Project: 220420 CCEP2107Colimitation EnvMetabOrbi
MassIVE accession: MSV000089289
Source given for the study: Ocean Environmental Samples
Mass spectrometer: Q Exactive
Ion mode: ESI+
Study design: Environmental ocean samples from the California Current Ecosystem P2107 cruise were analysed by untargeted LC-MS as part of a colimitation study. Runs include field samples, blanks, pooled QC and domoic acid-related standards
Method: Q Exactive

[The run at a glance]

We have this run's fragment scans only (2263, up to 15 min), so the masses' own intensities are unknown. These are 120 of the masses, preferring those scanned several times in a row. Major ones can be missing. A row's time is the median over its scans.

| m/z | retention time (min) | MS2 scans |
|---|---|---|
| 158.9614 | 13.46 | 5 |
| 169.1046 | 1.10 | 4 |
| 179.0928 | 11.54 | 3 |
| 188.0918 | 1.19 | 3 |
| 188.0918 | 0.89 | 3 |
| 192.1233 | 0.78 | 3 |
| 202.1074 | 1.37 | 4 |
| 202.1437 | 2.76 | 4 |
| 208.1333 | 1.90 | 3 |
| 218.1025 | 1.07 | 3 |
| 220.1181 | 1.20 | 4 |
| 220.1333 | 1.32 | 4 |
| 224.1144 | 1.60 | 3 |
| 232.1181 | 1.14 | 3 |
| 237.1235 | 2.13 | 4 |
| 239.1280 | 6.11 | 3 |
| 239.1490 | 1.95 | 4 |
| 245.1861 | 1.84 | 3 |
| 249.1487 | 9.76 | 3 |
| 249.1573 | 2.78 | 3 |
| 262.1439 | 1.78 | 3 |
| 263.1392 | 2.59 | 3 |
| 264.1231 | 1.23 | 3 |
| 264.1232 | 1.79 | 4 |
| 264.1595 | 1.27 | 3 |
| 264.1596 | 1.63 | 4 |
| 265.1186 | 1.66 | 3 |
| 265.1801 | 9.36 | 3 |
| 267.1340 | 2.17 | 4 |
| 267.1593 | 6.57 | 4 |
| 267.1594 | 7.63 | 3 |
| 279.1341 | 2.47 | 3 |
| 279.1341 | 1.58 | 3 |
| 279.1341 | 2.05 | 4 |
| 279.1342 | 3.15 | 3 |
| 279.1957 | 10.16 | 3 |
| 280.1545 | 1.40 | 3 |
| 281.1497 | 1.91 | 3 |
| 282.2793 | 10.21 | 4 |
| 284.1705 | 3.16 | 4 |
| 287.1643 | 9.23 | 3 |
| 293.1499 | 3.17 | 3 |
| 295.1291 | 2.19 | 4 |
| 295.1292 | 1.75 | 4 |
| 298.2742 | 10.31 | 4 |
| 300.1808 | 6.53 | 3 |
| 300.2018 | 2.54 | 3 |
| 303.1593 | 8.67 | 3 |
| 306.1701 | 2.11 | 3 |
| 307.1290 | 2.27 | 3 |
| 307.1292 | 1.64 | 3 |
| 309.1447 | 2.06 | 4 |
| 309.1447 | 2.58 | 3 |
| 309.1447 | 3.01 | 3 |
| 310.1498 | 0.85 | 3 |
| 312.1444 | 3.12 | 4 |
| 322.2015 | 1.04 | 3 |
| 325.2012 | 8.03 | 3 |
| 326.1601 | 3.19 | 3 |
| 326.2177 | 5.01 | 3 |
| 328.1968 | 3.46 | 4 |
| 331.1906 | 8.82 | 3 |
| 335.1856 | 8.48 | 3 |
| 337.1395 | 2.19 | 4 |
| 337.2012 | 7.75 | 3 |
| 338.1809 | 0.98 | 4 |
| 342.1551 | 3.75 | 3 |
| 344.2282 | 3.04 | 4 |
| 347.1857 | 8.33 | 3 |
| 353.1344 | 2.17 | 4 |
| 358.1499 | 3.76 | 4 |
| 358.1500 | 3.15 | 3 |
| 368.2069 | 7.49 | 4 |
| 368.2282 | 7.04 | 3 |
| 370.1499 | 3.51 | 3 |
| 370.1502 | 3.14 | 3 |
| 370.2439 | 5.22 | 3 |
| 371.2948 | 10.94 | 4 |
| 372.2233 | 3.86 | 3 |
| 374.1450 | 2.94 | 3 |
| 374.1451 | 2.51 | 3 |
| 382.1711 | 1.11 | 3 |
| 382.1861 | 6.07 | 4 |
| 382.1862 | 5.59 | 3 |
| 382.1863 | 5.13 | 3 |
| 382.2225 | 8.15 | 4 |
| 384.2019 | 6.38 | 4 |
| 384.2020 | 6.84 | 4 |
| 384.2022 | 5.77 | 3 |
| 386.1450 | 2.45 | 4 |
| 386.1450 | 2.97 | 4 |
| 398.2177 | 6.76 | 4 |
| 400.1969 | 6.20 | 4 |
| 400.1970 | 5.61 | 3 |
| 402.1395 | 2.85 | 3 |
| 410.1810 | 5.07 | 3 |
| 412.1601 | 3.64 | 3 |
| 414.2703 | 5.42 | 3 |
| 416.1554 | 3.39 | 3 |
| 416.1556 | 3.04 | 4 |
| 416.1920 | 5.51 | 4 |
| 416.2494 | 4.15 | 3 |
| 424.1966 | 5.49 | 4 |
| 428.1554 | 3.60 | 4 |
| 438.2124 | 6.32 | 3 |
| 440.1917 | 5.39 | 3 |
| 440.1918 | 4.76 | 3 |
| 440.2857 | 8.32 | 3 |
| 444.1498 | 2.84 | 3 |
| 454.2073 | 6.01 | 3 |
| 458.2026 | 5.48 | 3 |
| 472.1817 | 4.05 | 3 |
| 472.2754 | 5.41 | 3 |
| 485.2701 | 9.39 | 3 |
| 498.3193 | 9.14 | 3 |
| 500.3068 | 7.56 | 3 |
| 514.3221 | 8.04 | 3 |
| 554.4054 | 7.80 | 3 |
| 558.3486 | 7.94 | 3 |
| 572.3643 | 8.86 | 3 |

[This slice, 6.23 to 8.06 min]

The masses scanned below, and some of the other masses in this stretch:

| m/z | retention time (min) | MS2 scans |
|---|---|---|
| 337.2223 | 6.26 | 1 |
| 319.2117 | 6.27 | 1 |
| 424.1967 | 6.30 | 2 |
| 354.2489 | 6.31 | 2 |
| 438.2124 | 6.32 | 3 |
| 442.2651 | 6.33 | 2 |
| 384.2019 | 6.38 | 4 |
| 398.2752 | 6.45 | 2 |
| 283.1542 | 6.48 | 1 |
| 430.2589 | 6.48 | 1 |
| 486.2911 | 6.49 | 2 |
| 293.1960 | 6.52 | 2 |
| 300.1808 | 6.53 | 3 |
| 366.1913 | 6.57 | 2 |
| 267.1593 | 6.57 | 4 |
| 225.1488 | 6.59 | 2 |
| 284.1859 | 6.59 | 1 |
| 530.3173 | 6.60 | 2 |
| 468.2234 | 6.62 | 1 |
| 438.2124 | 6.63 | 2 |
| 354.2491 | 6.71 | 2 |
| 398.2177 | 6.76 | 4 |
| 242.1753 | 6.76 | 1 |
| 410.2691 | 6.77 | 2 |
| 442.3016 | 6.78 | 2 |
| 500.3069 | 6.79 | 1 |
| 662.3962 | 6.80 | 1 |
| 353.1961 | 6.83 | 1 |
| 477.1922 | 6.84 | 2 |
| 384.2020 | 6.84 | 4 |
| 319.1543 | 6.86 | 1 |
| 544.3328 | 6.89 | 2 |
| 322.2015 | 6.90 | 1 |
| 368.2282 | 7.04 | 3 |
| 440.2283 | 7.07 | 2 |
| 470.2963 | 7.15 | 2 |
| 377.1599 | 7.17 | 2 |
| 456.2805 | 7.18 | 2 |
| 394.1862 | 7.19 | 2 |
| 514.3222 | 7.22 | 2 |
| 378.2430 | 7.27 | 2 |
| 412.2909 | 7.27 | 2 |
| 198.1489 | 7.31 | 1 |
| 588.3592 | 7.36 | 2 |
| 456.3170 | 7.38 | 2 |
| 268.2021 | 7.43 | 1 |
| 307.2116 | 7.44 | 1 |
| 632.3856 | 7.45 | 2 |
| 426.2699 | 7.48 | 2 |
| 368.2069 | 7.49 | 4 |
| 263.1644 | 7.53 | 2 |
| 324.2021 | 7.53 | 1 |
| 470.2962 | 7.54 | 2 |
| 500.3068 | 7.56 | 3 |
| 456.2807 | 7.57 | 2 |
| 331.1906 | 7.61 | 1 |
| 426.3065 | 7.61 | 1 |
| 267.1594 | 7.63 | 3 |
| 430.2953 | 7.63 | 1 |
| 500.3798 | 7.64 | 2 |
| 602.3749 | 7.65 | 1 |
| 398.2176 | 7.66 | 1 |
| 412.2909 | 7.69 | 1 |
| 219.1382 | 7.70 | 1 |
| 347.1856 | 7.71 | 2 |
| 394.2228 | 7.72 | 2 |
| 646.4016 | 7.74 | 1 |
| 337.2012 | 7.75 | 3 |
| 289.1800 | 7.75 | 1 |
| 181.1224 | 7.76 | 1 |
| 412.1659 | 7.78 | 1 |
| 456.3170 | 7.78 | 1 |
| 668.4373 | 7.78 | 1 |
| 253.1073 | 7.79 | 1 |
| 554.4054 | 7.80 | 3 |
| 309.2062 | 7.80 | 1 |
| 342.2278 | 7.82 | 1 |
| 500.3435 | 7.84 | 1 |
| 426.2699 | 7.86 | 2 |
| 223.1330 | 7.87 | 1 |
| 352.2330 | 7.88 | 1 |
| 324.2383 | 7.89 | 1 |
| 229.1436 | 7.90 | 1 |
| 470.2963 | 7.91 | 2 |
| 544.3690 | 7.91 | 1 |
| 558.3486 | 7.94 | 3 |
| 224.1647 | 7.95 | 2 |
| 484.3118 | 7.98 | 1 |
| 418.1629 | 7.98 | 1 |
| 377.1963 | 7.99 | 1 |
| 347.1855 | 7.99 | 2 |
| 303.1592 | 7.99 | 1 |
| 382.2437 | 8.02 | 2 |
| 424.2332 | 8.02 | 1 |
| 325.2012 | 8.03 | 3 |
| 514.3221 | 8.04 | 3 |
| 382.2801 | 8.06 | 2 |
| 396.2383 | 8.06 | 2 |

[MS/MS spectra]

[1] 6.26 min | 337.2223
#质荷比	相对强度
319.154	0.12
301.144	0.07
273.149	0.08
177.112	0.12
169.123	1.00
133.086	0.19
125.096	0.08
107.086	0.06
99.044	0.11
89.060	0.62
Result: Ion C16H33O7+, likely [M+H]+ of C16H32O7; structure open.
Peak assignments: 177.112: C8H17O4+ | 169.123: C10H17O2+ | 133.086: C6H13O3+ | 125.096: C8H13O+ | 107.086: C8H11+ | 99.044: C5H7O2+ | 89.060: C4H9O2+

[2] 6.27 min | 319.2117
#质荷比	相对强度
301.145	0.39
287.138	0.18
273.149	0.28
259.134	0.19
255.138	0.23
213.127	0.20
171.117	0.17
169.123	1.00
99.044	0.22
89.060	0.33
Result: Appears at about the same time as scan 1, and the two masses fit one molecule, C16H32O7, as [M+H]+ there and [M+H-H2O]+ here. So this ion is probably C16H31O6+.
Peak assignments: 171.117: C13H15+ | 169.123: C10H17O2+ | 99.044: C5H7O2+ | 89.060: C4H9O2+

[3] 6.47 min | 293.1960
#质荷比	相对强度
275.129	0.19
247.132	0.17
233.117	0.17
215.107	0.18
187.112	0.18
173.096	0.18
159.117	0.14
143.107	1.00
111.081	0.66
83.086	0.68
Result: Ion C14H29O6+, likely [M+H]+ of C14H28O6; structure open.
Candidates for C14H28O6 [M+H]+, with the chance of each: COC(=O)CCCCCCOCCOCCOCCO (in silico), p=0.10 | something else, p=0.90
Peak assignments: 159.117: C12H15+ | 143.107: C8H15O2+ | 111.081: C7H11O+ | 83.086: C6H11+

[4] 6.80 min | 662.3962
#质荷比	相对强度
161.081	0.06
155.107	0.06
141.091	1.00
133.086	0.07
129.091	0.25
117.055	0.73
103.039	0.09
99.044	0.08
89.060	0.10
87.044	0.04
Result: Ion C29H60NO15+, likely [M+NH4]+ of C29H56O15; structure open.
Candidates for C29H56O15 [M+NH4]+, with the chance of each: COC(=O)COCCOCCOCCOCCOCCOCCOCCOCCOCCOCCOCC(=O)OC(C)(C)C, p=0.18 | CC(C)(C)OC(=O)COCCOCCOCCOCCOCCOCCOCCOCCOCCOCCOCCC(=O)O, p=0.04 | C=COCCOCCOCCOCCOCCOCCOCCOCCOCCOCCOCCOCCOCC(=O)OC, p=0.04 | something else, p=0.74
Peak assignments: 161.081: C7H13O4+ | 155.107: C9H15O2+ | 141.091: C8H13O2+ | 133.086: C6H13O3+ | 129.091: C7H13O2+ | 117.055: C5H9O3+ | 103.039: C4H7O3+ | 99.044: C5H7O2+ | 89.060: C4H9O2+ | 87.044: C4H7O2+

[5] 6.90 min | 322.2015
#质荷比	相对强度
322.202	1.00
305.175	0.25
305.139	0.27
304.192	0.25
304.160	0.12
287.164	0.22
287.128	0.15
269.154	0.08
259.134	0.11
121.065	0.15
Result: The ion is C18H28NO4+.
Peak assignments: 322.202: C18H28NO4+ precursor | 305.175: C18H25O4+ | 304.192: C18H26NO3+ | 287.164: C18H23O3+ | 269.154: C18H21O2+ | 259.134: C16H19O3+ | 121.065: C8H9O+

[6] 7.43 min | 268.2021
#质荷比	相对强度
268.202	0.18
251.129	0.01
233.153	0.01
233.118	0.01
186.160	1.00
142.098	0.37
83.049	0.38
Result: Ion formula probably C14H26N3O2+.
Peak assignments: 268.202: C14H26N3O2+ precursor | 186.160: C9H20N3O+ | 142.098: C6H12N3O+ | 83.049: C5H7O+

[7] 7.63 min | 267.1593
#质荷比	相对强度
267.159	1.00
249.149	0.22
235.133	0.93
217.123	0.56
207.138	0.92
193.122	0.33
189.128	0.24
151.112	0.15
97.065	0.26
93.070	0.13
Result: The ion is C15H23O4+.
Peak assignments: 267.159: C15H23O4+ precursor | 249.149: C15H21O3+ | 235.133: C14H19O3+ | 217.123: C14H17O2+ | 207.138: C13H19O2+ | 193.122: C12H17O2+ | 189.128: C13H17O+ | 151.112: C10H15O+ | 97.065: C6H9O+ | 93.070: C7H9+

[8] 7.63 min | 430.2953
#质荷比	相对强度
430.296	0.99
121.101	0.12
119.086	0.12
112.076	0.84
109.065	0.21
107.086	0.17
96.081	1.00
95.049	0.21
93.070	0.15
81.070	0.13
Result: The ion is C26H40NO4+.
Peak assignments: 430.296: C26H40NO4+ precursor | 121.101: C9H13+ | 119.086: C9H11+ | 112.076: C6H10NO+ | 109.065: C7H9O+ | 107.086: C8H11+ | 96.081: C6H10N+ | 95.049: C6H7O+ | 93.070: C7H9+ | 81.070: C6H9+

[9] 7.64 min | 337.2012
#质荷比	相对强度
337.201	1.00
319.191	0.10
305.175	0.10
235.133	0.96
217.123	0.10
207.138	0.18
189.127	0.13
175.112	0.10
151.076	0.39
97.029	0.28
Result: The ion is C19H29O5+.
Peak assignments: 337.201: C19H29O5+ precursor | 319.191: C19H27O4+ | 305.175: C18H25O4+ | 235.133: C14H19O3+ | 217.123: C14H17O2+ | 207.138: C13H19O2+ | 189.127: C13H17O+ | 175.112: C12H15O+ | 151.076: C9H11O2+ | 97.029: C5H5O2+

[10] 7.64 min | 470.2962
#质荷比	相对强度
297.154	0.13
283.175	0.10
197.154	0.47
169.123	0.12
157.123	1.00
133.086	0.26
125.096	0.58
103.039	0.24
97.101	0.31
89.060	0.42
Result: Ion C21H44NO10+, likely [M+NH4]+ of C21H40O10; structure open.
Peak assignments: 297.154: C12H25O8+ | 283.175: C12H27O7+ | 197.154: C12H21O2+ | 169.123: C10H17O2+ | 157.123: C9H17O2+ | 133.086: C6H13O3+ | 125.096: C8H13O+ | 103.039: C4H7O3+ | 97.101: C7H13+ | 89.060: C4H9O2+

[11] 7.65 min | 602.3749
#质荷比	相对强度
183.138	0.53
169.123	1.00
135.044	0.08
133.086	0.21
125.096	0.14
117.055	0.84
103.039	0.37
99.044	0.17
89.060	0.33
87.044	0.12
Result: Ion C27H56NO13+, likely [M+NH4]+ of C27H52O13; structure open.
Peak assignments: 183.138: C11H19O2+ | 169.123: C10H17O2+ | 135.044: C8H7O2+ | 133.086: C6H13O3+ | 125.096: C8H13O+ | 117.055: C5H9O3+ | 103.039: C4H7O3+ | 99.044: C5H7O2+ | 89.060: C4H9O2+ | 87.044: C4H7O2+

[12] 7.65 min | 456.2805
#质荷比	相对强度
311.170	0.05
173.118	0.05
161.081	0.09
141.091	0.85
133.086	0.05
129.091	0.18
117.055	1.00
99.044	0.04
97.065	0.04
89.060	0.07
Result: Ion C20H42NO10+, likely [M+NH4]+ of C20H38O10; structure open.
Peak assignments: 311.170: C13H27O8+ | 173.118: C9H17O3+ | 161.081: C7H13O4+ | 141.091: C8H13O2+ | 133.086: C6H13O3+ | 129.091: C7H13O2+ | 117.055: C5H9O3+ | 99.044: C5H7O2+ | 97.065: C6H9O+ | 89.060: C4H9O2+

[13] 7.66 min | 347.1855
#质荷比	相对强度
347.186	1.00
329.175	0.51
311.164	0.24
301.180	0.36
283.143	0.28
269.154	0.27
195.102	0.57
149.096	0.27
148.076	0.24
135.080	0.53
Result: The ion is C20H27O5+.
Peak assignments: 347.186: C20H27O5+ precursor | 329.175: C20H25O4+ | 311.164: C20H23O3+ | 301.180: C19H25O3+ | 269.154: C18H21O2+ | 195.102: C11H15O3+ | 149.096: C10H13O+ | 135.080: C9H11O+

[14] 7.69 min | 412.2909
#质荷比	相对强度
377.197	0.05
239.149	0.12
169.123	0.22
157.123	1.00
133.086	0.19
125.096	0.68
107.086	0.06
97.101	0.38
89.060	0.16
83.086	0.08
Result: Ion C19H42NO8+, likely [M+NH4]+ of C19H38O8; structure open.
Peak assignments: 239.149: C10H23O6+ | 169.123: C10H17O2+ | 157.123: C9H17O2+ | 133.086: C6H13O3+ | 125.096: C8H13O+ | 107.086: C8H11+ | 97.101: C7H13+ | 89.060: C4H9O2+ | 83.086: C6H11+

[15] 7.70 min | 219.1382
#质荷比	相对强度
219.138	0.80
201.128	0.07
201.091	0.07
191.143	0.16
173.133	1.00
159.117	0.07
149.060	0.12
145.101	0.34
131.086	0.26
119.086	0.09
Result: The ion is C14H19O2+.
Peak assignments: 219.138: C14H19O2+ precursor | 201.128: C14H17O+ | 191.143: C13H19O+ | 173.133: C13H17+ | 159.117: C12H15+ | 149.060: C9H9O2+ | 145.101: C11H13+ | 131.086: C10H11+ | 119.086: C9H11+

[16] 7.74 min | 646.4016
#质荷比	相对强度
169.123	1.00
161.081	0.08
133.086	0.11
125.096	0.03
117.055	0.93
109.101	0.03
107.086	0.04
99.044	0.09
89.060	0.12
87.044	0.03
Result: Ion C29H60NO14+, likely [M+NH4]+ of C29H56O14; structure open.
Peak assignments: 169.123: C10H17O2+ | 161.081: C7H13O4+ | 133.086: C6H13O3+ | 117.055: C5H9O3+ | 107.086: C8H11+ | 99.044: C5H7O2+ | 89.060: C4H9O2+

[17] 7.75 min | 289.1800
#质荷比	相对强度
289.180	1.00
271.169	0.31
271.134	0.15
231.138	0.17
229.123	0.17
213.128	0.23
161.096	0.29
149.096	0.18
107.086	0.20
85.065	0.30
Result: The ion is C18H25O3+.
Peak assignments: 289.180: C18H25O3+ precursor | 271.169: C18H23O2+ | 231.138: C15H19O2+ | 229.123: C15H17O2+ | 213.128: C15H17O+ | 161.096: C11H13O+ | 149.096: C10H13O+ | 107.086: C8H11+ | 85.065: C5H9O+

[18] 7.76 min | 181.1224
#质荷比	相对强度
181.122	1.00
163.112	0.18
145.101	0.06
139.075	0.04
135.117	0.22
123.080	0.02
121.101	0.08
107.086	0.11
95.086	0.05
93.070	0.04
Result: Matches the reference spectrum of Dihydroactinidiolide. Formula C11H16O2, ion [M+H]+, structure CC1(C)CCCC2(C)OC(=O)C=C12.
Peak assignments: 181.122: C11H17O2+ precursor | 163.112: C11H15O+ | 145.101: C11H13+ | 139.075: C8H11O2+ | 135.117: C10H15+ | 123.080: C8H11O+ | 121.101: C9H13+ | 107.086: C8H11+ | 95.086: C7H11+ | 93.070: C7H9+

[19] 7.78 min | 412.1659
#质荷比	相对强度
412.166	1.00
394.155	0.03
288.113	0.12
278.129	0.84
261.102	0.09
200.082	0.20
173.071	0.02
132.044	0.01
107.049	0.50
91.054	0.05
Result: Putatively Coelenteramide (C25H21N3O3, [M+H]+): O=C(Cc1ccc(O)cc1)Nc1ncc(-c2ccc(O)cc2)nc1Cc1ccccc1.
Peak assignments: 412.166: C25H22N3O3+ precursor | 394.155: C25H20N3O2+ | 288.113: C18H14N3O+ | 278.129: C17H16N3O+ | 261.102: C17H13N2O+ | 200.082: C11H10N3O+ | 107.049: C7H7O+ hydroxybenzyl | 91.054: C7H7+ benzyl/tropylium

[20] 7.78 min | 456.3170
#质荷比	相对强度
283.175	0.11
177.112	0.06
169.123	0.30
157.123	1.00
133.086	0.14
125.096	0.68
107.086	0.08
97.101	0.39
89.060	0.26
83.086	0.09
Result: Ion C21H46NO9+, likely [M+NH4]+ of C21H42O9; structure open.
Peak assignments: 283.175: C12H27O7+ | 177.112: C8H17O4+ | 169.123: C10H17O2+ | 157.123: C9H17O2+ | 133.086: C6H13O3+ | 125.096: C8H13O+ | 107.086: C8H11+ | 97.101: C7H13+ | 89.060: C4H9O2+ | 83.086: C6H11+

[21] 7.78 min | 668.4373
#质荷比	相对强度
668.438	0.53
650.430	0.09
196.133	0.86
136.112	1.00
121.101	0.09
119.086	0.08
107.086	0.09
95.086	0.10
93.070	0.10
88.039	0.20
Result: The ion is C36H62NO10+.
Peak assignments: 668.438: C36H62NO10+ precursor | 196.133: C11H18NO2+ | 136.112: C9H14N+ | 121.101: C9H13+ | 119.086: C9H11+ | 107.086: C8H11+ | 95.086: C7H11+ | 93.070: C7H9+ | 88.039: C3H6NO2+

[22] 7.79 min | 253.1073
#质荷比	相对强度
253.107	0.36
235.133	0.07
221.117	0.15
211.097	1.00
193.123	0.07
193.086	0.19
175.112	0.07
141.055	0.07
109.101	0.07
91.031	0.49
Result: The ion is C13H17O5+.
Peak assignments: 253.107: C13H17O5+ precursor | 211.097: C11H15O4+ | 193.086: C11H13O3+ | 175.112: C12H15O+ | 141.055: C7H9O3+ | 109.101: C8H13+

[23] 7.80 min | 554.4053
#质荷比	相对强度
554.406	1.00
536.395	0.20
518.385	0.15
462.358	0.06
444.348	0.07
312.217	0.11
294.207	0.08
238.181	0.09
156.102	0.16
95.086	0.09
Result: Ion C31H56NO7+, likely [M+H]+ of C31H55NO7; structure open.
Peak assignments: 554.406: C31H56NO7+ precursor | 536.395: C31H54NO6+ | 518.385: C31H52NO5+ | 462.358: C28H48NO4+ | 444.348: C28H46NO3+ | 312.217: C17H30NO4+ | 294.207: C17H28NO3+ | 238.181: C14H24NO2+ | 156.102: C8H14NO2+ | 95.086: C7H11+

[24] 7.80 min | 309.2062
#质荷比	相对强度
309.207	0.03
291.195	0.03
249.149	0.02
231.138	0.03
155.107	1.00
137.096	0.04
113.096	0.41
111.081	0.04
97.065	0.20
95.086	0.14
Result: The ion is C18H29O4+.
Peak assignments: 309.207: C18H29O4+ precursor | 155.107: C9H15O2+ | 113.096: C7H13O+ | 97.065: C6H9O+ | 95.086: C7H11+

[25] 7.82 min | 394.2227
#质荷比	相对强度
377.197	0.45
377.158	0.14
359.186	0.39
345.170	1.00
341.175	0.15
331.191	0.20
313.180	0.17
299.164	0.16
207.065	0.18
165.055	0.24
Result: Ion C21H32NO6+, likely [M+NH4]+ of C21H28O6; structure open.
Peak assignments: 377.197: C21H29O6+ | 359.186: C21H27O5+ | 345.170: C20H25O5+ | 341.175: C21H25O4+ | 331.191: C20H27O4+ | 313.180: C20H25O3+ | 299.164: C19H23O3+ | 207.065: C11H11O4+ | 165.055: C9H9O3+

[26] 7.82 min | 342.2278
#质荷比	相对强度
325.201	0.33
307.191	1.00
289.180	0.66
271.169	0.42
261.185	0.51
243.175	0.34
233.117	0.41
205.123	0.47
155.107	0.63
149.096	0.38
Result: Ion C18H32NO5+, likely [M+NH4]+ of C18H28O5; structure open.
Peak assignments: 325.201: C18H29O5+ | 307.191: C18H27O4+ | 289.180: C18H25O3+ | 271.169: C18H23O2+ | 261.185: C17H25O2+ | 243.175: C17H23O+ | 155.107: C9H15O2+ | 149.096: C10H13O+

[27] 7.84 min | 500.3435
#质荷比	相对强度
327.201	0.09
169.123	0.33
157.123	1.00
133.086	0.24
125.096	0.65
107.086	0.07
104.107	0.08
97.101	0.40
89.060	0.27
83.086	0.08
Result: Ion C23H50NO10+, likely [M+NH4]+ of C23H46O10; structure open. Class: Fatty Acyls.
Peak assignments: 327.201: C14H31O8+ | 169.123: C10H17O2+ | 157.123: C9H17O2+ | 133.086: C6H13O3+ | 125.096: C8H13O+ | 107.086: C8H11+ | 97.101: C7H13+ | 89.060: C4H9O2+ | 83.086: C6H11+

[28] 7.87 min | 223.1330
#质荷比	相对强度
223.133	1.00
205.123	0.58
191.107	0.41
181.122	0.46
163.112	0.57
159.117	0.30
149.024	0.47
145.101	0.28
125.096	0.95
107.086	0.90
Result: The ion is C13H19O3+.
Peak assignments: 223.133: C13H19O3+ precursor | 205.123: C13H17O2+ | 191.107: C12H15O2+ | 181.122: C11H17O2+ | 163.112: C11H15O+ | 159.117: C12H15+ | 145.101: C11H13+ | 125.096: C8H13O+ | 107.086: C8H11+

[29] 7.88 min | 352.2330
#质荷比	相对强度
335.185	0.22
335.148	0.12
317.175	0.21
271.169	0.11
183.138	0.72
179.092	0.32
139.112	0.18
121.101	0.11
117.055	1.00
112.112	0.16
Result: Ion C16H34NO7+, likely [M+NH4]+ of C16H30O7; structure open.
Peak assignments: 183.138: C11H19O2+ | 179.092: C7H15O5+ | 139.112: C9H15O+ | 121.101: C9H13+ | 117.055: C5H9O3+

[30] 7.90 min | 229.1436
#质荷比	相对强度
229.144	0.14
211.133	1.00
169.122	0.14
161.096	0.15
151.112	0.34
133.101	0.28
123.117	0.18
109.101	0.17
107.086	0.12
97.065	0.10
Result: Ion C12H21O4+, likely [M+H]+ of C12H20O4; structure open.
Peak assignments: 229.144: C12H21O4+ precursor | 211.133: C12H19O3+ | 169.122: C10H17O2+ | 161.096: C11H13O+ | 151.112: C10H15O+ | 133.101: C10H13+ | 123.117: C9H15+ | 109.101: C8H13+ | 107.086: C8H11+ | 97.065: C6H9O+

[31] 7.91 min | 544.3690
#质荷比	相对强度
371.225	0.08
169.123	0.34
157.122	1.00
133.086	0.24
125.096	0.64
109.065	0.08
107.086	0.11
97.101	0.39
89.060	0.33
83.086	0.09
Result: Ion C25H54NO11+, likely [M+NH4]+ of C25H50O11; structure open.
Peak assignments: 169.123: C10H17O2+ | 157.122: C9H17O2+ | 133.086: C6H13O3+ | 125.096: C8H13O+ | 109.065: C7H9O+ | 107.086: C8H11+ | 97.101: C7H13+ | 89.060: C4H9O2+ | 83.086: C6H11+

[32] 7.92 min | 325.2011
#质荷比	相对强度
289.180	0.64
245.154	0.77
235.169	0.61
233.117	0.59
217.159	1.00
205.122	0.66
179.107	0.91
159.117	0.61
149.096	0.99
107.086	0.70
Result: The ion is C18H29O5+.
Peak assignments: 289.180: C18H25O3+ | 245.154: C16H21O2+ | 235.169: C15H23O2+ | 217.159: C15H21O+ | 205.122: C13H17O2+ | 179.107: C11H15O2+ | 159.117: C12H15+ | 149.096: C10H13O+ | 107.086: C8H11+

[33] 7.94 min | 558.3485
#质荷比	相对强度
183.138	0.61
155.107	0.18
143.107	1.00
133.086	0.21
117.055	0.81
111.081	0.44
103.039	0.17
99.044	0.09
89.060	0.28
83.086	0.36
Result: Ion C25H52NO12+, likely [M+NH4]+ of C25H48O12; structure open.
Peak assignments: 183.138: C11H19O2+ | 155.107: C9H15O2+ | 143.107: C8H15O2+ | 133.086: C6H13O3+ | 117.055: C5H9O3+ | 111.081: C7H11O+ | 103.039: C4H7O3+ | 99.044: C5H7O2+ | 89.060: C4H9O2+ | 83.086: C6H11+

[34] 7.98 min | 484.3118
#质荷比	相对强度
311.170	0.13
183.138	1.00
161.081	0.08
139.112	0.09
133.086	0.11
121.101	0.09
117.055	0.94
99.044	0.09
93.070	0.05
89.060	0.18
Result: Ion C22H46NO10+, likely [M+NH4]+ of C22H42O10; structure open.
Peak assignments: 311.170: C13H27O8+ | 183.138: C11H19O2+ | 161.081: C7H13O4+ | 139.112: C9H15O+ | 133.086: C6H13O3+ | 121.101: C9H13+ | 117.055: C5H9O3+ | 99.044: C5H7O2+ | 93.070: C7H9+ | 89.060: C4H9O2+

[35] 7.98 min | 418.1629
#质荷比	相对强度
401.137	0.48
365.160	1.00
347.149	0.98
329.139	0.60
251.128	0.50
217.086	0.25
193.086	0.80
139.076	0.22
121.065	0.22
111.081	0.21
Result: The ion is C20H29KNO6+. This ion alone may not settle the call.
Peak assignments: 401.137: C20H26KO6+ | 365.160: C17H28KNO5+• | 347.149: C19H23O6+ | 329.139: C19H21O5+ | 251.128: C14H19O4+ | 217.086: C13H13O3+ | 193.086: C11H13O3+ | 139.076: C8H11O2+ | 121.065: C8H9O+ | 111.081: C7H11O+

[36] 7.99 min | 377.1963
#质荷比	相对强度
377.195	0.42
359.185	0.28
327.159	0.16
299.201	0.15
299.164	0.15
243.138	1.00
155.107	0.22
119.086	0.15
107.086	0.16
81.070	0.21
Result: The ion is C21H29O6+.
Peak assignments: 377.195: C21H29O6+ precursor | 359.185: C21H27O5+ | 327.159: C20H23O4+ | 299.201: C20H27O2+ | 299.164: C19H23O3+ | 243.138: C16H19O2+ | 155.107: C9H15O2+ | 119.086: C9H11+ | 107.086: C8H11+ | 81.070: C6H9+

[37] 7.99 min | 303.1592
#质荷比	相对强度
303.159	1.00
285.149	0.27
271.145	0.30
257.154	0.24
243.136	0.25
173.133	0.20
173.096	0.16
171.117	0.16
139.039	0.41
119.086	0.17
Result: The ion is C18H23O4+.
Peak assignments: 303.159: C18H23O4+ precursor | 285.149: C18H21O3+ | 257.154: C17H21O2+ | 173.133: C13H17+ | 173.096: C12H13O+ | 171.117: C13H15+ | 139.039: C7H7O3+ | 119.086: C9H11+

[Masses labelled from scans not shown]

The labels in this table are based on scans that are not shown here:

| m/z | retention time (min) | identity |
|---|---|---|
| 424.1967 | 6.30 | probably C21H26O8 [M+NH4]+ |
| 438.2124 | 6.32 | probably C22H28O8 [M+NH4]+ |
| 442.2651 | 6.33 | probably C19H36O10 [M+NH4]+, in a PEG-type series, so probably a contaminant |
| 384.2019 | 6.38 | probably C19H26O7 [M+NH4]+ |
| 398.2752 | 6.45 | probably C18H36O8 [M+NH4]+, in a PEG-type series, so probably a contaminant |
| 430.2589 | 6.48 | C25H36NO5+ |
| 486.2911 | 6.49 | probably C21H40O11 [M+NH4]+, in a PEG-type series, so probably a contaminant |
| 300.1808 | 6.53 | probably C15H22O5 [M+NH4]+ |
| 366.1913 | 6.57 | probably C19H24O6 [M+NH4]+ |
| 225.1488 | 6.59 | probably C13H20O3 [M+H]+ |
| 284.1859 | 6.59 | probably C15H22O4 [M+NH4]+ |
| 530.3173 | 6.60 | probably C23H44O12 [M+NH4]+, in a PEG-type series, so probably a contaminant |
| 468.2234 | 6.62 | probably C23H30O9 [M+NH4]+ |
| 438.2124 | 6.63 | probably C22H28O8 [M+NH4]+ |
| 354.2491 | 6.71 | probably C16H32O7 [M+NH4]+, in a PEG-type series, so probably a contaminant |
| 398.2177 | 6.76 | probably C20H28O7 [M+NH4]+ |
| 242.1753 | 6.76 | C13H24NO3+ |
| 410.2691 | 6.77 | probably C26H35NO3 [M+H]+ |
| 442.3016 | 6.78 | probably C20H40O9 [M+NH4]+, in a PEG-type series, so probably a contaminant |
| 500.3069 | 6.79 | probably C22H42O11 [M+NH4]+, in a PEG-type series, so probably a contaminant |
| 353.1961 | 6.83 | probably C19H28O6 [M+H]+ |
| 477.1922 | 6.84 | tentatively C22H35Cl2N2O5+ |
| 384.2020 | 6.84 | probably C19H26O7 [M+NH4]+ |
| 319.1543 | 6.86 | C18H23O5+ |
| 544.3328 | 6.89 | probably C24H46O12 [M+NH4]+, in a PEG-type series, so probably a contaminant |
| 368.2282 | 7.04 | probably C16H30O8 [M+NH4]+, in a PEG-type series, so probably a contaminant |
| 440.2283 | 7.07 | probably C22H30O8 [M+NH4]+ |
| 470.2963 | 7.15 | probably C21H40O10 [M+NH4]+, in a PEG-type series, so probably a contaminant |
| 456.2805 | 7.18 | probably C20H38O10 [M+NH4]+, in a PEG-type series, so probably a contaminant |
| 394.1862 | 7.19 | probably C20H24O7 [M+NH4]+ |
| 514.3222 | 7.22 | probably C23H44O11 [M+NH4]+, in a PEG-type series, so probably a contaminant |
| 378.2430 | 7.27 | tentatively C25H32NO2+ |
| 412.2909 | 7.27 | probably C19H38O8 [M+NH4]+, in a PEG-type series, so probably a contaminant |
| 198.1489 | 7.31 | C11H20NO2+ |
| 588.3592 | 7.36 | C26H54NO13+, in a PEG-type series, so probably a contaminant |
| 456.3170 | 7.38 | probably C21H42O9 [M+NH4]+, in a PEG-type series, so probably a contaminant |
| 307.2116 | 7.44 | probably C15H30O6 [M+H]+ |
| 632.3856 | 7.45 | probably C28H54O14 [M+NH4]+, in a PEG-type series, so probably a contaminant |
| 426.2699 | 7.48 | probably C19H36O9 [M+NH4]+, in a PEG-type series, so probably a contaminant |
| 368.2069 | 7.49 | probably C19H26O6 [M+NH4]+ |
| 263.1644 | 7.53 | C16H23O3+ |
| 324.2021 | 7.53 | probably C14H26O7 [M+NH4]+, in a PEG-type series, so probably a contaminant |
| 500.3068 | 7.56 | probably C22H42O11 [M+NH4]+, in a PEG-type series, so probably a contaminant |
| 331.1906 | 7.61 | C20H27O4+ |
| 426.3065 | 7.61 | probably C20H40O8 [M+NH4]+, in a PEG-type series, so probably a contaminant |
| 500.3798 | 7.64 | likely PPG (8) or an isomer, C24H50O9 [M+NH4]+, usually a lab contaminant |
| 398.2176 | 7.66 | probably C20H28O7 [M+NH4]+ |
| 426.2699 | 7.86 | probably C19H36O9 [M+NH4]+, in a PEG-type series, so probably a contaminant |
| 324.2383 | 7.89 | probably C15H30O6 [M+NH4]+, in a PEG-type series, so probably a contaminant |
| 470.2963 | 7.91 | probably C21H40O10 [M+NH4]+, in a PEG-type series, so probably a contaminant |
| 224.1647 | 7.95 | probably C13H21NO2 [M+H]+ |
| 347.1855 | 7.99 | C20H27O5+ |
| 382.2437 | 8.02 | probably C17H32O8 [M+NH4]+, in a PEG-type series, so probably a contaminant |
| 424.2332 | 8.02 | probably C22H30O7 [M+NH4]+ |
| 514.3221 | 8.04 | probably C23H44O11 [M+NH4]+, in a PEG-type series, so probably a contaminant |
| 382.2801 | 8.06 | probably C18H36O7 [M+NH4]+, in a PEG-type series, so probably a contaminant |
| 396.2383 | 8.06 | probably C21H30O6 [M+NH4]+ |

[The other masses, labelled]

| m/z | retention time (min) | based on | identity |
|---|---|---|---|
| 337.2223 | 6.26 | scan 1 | probably C16H32O7 [M+H]+ |
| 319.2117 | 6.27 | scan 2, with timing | probably [M+H-H2O]+ of the molecule that gives 337.2223 (C16H32O7) |
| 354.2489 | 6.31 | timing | probably [M+NH4]+ of the molecule that gives 337.2223 (C16H32O7) |
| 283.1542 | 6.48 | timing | probably [M+H]+ of the molecule that gives 300.1808 (C15H22O5) |
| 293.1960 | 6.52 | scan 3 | probably C14H28O6 [M+H]+ |
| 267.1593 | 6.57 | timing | probably [M+H]+ of the molecule that gives 284.1859 (C15H22O4) |
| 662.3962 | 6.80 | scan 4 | probably C29H56O15 [M+NH4]+, in a PEG-type series, so probably a contaminant |
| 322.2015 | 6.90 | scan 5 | C18H28NO4+ |
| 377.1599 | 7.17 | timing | probably [M+H]+ of the molecule that gives 394.1862 (C20H24O7) |
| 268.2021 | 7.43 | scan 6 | tentatively C14H26N3O2+ |
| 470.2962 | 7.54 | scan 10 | probably C21H40O10 [M+NH4]+, in a PEG-type series, so probably a contaminant |
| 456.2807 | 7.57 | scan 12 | probably C20H38O10 [M+NH4]+, in a PEG-type series, so probably a contaminant |
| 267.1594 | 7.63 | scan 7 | C15H23O4+ |
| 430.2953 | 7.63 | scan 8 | C26H40NO4+ |
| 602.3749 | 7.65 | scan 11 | probably C27H52O13 [M+NH4]+, in a PEG-type series, so probably a contaminant |
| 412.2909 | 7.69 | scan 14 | probably C19H38O8 [M+NH4]+, in a PEG-type series, so probably a contaminant |
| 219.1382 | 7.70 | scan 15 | C14H19O2+ |
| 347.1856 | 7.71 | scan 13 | C20H27O5+ |
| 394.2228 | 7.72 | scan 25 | probably C21H28O6 [M+NH4]+ |
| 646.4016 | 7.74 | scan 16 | probably C29H56O14 [M+NH4]+, in a PEG-type series, so probably a contaminant |
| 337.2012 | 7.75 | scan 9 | C19H29O5+ |
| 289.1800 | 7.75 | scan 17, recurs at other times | C18H25O3+ (perhaps background, or a peak's tail) |
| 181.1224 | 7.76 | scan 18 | putatively Dihydroactinidiolide, C11H16O2 [M+H]+ |
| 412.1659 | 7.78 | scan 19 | putatively Coelenteramide, C25H21N3O3 [M+H]+ |
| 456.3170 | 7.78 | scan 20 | probably C21H42O9 [M+NH4]+, in a PEG-type series, so probably a contaminant |
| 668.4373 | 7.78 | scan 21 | C36H62NO10+ |
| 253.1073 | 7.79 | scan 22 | C13H17O5+ |
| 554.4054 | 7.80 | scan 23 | probably C31H55NO7 [M+H]+ |
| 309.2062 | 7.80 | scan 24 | C18H29O4+ |
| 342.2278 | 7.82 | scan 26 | probably C18H28O5 [M+NH4]+ |
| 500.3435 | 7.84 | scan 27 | probably C23H46O10 [M+NH4]+, in a PEG-type series, so probably a contaminant |
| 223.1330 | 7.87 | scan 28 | C13H19O3+ |
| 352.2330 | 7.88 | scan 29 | probably C16H30O7 [M+NH4]+, in a PEG-type series, so probably a contaminant |
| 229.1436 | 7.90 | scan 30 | probably C12H20O4 [M+H]+ |
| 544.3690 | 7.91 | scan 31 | probably C25H50O11 [M+NH4]+, in a PEG-type series, so probably a contaminant |
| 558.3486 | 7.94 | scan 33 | probably C25H48O12 [M+NH4]+, in a PEG-type series, so probably a contaminant |
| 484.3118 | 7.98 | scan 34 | probably C22H42O10 [M+NH4]+, in a PEG-type series, so probably a contaminant |
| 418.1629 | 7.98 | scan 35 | probably C20H29KNO6+ |
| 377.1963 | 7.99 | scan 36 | C21H29O6+ |
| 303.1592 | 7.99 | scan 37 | C18H23O4+ |
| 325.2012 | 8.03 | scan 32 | C18H29O5+ |

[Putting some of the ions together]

- At 6.26 min, 3 masses probably come from one molecule, C16H32O7: 337.2223 [M+H]+, 354.2489 [M+NH4]+ and 319.2117 [M+H-H2O]+.
- At 6.53 min, 2 masses probably come from one molecule, C15H22O5: 300.1808 [M+NH4]+ and 283.1542 [M+H]+.
- At 6.59 min, 2 masses probably come from one molecule, C15H22O4: 284.1859 [M+NH4]+ and 267.1593 [M+H]+.
- At 7.19 min, 2 masses probably come from one molecule, C20H24O7: 394.1862 [M+NH4]+ and 377.1599 [M+H]+.